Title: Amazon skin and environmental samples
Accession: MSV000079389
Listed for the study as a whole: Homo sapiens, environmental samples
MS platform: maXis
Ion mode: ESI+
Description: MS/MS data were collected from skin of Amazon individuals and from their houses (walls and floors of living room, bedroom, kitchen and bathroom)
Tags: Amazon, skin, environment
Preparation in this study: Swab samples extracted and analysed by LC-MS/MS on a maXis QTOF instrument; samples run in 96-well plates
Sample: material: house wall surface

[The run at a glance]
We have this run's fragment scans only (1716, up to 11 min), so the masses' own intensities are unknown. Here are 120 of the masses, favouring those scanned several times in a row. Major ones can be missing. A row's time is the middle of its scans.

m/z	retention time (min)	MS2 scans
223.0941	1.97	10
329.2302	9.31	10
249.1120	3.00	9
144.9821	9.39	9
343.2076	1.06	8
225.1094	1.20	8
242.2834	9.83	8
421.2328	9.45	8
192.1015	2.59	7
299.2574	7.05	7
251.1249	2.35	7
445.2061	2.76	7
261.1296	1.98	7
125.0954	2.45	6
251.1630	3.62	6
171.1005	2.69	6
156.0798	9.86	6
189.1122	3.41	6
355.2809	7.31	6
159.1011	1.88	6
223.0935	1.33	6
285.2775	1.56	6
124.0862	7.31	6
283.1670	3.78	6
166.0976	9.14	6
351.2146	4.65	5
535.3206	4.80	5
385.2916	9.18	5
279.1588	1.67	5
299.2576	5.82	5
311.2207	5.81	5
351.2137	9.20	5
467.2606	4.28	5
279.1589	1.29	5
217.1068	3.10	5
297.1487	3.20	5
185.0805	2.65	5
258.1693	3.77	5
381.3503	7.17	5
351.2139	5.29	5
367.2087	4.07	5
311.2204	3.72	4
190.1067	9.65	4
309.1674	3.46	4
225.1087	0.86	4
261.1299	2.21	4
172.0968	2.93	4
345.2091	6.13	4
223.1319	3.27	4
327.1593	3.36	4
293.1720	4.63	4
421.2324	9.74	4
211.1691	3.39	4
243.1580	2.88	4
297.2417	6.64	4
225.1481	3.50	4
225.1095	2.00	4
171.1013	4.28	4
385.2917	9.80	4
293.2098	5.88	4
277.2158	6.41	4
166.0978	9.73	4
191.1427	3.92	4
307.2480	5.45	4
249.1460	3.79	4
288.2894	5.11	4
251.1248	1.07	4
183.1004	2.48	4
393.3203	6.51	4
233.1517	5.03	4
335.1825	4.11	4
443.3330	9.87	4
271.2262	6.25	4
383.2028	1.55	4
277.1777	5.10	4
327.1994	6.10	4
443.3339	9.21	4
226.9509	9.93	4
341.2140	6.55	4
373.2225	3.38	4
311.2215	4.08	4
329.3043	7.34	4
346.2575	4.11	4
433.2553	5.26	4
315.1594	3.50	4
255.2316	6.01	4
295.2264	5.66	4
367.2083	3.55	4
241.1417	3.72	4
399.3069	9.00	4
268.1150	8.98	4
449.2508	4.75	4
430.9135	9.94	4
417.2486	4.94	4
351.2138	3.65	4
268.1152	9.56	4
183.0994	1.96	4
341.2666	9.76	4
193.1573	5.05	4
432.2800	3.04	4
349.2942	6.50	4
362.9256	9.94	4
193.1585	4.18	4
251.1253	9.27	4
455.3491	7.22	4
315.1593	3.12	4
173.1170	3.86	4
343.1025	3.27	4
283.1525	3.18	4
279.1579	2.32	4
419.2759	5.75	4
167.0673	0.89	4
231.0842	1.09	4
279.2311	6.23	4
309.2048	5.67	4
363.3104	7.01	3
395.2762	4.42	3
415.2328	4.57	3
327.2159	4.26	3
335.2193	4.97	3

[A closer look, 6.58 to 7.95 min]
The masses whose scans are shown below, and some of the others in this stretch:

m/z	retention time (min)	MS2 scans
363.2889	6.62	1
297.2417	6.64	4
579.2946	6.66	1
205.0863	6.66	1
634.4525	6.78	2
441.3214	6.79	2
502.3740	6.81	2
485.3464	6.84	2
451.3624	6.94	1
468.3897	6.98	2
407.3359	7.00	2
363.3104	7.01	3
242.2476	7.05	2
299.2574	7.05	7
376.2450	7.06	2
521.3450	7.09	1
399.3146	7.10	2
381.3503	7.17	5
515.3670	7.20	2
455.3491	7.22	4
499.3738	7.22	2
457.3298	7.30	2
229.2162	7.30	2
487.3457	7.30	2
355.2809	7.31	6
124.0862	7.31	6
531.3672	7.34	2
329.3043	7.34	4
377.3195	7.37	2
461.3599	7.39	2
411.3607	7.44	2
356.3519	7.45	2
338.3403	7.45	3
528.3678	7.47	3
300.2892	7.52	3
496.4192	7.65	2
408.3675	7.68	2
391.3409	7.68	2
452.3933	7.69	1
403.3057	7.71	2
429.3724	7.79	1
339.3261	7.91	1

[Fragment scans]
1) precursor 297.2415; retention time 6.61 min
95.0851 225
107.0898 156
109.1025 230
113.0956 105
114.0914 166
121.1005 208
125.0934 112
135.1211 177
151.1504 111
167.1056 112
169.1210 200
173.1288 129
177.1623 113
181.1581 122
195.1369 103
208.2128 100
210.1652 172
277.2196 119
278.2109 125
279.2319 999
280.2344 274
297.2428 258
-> Ion formula probably C18H33O3+.

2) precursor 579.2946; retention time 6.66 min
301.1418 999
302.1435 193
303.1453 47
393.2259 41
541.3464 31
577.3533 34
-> Composition C32H44NaO8+; not identified further. (p = 0.91)

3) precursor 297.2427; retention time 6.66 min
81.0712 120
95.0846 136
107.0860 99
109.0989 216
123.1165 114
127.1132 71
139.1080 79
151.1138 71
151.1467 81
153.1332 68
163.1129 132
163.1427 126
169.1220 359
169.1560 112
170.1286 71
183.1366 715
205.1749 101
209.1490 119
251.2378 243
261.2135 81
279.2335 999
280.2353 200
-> Composition C18H33O3+; not identified further. A better scan would help confirm this. (p = 0.97).
Peaks:
95.0846 C7H11+
107.0860 C8H11+
123.1165 C9H15+
169.1220 C10H17O2+
251.2378 C17H31O+
279.2335 C18H31O2+

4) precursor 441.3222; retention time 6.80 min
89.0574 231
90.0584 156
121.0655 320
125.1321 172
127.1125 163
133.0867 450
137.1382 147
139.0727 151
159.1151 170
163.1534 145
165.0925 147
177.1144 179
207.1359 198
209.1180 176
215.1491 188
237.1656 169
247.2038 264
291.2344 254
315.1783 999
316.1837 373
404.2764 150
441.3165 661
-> By mass alone: 133.0867 C6H13O3+, 127.1125 C8H15O+, 125.1321 C9H17+, 121.0655 C8H9O+. Often a marker: 133.0867 (polyethylene glycol unit); isomers are possible.

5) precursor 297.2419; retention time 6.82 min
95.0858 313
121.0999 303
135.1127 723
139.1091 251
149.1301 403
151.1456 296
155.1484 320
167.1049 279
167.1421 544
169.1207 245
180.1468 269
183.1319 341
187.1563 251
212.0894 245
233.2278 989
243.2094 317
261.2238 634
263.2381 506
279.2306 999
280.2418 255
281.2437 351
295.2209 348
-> Composition C18H33O3+; not identified further. Much of the strong signal is not assigned to this ion.

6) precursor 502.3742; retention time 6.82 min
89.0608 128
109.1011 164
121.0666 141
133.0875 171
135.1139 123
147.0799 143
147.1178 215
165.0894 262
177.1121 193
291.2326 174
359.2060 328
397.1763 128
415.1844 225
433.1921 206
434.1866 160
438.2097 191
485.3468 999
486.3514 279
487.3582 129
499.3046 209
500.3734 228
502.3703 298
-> Ion formula probably C27H52NO7+. A better scan would help confirm this.

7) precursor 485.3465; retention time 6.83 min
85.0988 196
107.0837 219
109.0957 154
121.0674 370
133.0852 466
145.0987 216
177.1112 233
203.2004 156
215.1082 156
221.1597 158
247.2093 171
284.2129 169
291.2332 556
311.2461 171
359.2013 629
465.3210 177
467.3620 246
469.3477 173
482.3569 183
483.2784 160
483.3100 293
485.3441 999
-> Ion formula probably C27H49O7+. Much of the strong signal is not assigned to this ion.

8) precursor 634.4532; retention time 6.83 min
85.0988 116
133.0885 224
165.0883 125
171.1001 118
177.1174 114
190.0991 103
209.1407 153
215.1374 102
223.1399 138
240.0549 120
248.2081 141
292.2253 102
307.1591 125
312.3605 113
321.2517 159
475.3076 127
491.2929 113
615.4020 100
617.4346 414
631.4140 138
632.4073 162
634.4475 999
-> Unknown.

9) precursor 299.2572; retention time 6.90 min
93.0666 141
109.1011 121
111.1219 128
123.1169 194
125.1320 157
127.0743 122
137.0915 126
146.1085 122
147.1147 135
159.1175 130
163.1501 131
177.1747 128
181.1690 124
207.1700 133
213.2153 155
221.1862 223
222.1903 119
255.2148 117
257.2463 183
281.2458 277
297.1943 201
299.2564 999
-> Composition C18H35O3+; not identified further. A better scan would help confirm this.

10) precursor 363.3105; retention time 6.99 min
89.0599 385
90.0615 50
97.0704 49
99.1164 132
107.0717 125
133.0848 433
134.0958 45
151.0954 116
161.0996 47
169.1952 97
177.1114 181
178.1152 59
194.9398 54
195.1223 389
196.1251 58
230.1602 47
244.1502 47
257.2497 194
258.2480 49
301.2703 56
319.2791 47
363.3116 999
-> Composition C20H43O5+; not identified further. A better scan would help confirm this.

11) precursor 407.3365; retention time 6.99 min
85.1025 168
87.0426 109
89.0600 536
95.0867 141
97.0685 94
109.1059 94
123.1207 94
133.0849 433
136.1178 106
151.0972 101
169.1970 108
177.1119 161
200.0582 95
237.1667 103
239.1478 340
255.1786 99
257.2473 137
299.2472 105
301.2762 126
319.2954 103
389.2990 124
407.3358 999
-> Tentatively Laureth-5, CCCCCCCCCCCCOCCOCCOCCOCCOCCO or a related isomer (C22H46O6, [M+H]+).

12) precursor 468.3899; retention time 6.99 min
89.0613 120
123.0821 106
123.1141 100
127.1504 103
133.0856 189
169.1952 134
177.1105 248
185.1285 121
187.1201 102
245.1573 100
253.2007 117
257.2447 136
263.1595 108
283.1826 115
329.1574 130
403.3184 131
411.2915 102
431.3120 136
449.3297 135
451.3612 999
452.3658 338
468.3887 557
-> Composition C24H54NO7+; not identified further. A better scan would help confirm this.

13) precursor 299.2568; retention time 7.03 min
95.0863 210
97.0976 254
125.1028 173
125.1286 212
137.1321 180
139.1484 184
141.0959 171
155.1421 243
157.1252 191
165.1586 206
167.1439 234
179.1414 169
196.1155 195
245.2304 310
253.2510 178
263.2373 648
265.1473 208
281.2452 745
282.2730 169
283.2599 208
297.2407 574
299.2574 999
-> Ion formula probably C18H35O3+.

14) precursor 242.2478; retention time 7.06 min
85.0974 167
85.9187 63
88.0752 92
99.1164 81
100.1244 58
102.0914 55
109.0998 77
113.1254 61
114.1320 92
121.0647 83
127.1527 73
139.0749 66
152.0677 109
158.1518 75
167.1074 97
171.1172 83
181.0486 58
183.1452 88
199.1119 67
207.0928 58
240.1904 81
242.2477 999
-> Ion formula probably C15H32NO+. A better scan would help confirm this.

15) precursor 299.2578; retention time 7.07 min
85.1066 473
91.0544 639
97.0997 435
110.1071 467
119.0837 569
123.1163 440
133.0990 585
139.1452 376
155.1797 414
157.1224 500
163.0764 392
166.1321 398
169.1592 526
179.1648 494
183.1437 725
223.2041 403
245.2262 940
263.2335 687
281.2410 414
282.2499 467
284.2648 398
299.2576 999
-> Ion formula probably C18H35O3+. Much of the strong signal is not assigned to this ion.

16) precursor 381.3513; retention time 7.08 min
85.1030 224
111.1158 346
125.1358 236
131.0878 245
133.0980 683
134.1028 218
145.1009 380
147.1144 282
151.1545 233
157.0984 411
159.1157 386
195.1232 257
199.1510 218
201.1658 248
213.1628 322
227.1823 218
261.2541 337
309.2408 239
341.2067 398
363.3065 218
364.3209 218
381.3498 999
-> Ion formula probably C28H45+. A better scan would help confirm this. Much of the strong signal is not assigned to this ion.

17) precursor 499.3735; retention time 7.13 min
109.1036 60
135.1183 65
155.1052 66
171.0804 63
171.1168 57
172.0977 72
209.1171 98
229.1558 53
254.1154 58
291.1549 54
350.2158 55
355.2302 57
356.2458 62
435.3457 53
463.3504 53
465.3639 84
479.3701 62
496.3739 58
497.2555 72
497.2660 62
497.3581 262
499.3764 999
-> Neutral losses: 2 H2O to 463.3504. By mass alone: 172.0977 C8H14NO3+, 171.1168 C13H15+.

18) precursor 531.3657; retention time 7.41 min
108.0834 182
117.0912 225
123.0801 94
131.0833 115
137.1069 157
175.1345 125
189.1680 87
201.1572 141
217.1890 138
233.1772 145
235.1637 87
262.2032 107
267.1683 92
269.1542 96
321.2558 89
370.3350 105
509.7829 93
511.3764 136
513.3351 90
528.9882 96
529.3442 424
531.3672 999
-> By mass alone: 137.1069 C8H13N2+.

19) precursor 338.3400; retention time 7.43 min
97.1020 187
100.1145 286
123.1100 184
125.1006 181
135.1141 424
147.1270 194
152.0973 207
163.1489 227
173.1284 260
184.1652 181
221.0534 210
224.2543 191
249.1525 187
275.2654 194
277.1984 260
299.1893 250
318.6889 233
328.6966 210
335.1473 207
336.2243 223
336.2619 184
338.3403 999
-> Ion formula probably C22H44NO+. A better scan would help confirm this. Much of the strong signal is not assigned to this ion.

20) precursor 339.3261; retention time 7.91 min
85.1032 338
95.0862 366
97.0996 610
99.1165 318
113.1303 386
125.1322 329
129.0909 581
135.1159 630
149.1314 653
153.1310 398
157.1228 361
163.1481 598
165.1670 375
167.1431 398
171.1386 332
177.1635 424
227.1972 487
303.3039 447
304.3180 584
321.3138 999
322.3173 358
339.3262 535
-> Composition C22H43O2+; not identified further. (p = 1.00). Likely class: Fatty Acyls.
Peaks:
95.0862 C7H11+
99.1165 C7H15+
125.1322 C9H17+
129.0909 C7H13O2+
135.1159 C10H15+
149.1314 C11H17+
157.1228 C9H17O2+
163.1481 C12H19+
167.1431 C11H19O+
171.1386 C10H19O2+
177.1635 C13H21+
303.3039 C22H39+
321.3138 C22H41O+
339.3262 C22H43O2+ (precursor)

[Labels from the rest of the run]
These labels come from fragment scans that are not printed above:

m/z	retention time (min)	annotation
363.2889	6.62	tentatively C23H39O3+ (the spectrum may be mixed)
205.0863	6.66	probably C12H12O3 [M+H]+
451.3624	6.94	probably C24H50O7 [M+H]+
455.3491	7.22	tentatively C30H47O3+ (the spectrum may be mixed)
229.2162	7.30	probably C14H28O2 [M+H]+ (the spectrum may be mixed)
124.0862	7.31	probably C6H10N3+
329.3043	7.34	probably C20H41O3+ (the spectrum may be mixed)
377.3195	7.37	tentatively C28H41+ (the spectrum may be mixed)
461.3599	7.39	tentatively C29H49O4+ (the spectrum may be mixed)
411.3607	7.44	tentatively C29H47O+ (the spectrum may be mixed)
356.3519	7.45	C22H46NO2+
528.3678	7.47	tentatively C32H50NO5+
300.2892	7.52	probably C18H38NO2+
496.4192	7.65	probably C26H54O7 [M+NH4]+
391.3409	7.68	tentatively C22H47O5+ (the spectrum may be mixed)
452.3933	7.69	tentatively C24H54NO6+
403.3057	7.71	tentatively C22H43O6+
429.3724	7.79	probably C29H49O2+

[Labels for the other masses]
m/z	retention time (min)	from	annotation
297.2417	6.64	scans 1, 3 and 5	tentatively C18H33O3+
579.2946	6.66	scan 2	C32H44NaO8+
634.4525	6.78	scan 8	no label
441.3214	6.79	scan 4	no label
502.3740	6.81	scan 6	tentatively C27H52NO7+
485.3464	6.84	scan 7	tentatively C27H49O7+ (the spectrum may be mixed)
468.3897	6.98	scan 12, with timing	probably [M+NH4]+ of the molecule that gives 451.3624 (C24H50O7)
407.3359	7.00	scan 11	tentatively Laureth-5 or an isomer, C22H46O6 [M+H]+, usually a lab contaminant
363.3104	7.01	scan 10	probably C20H43O5+
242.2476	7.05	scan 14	tentatively C15H32NO+
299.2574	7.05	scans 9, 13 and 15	probably C18H35O3+
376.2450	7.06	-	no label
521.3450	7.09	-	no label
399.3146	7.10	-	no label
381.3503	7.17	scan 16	tentatively C28H45+ (the spectrum may be mixed)
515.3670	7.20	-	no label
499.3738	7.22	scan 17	no label
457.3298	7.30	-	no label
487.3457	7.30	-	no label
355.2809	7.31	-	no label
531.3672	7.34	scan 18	no label
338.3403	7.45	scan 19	tentatively C22H44NO+ (the spectrum may be mixed)
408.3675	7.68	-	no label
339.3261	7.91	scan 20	C22H43O2+

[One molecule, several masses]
- At 6.94 min, 2 masses probably come from one molecule, C24H50O7: 451.3624 [M+H]+ and 468.3897 [M+NH4]+.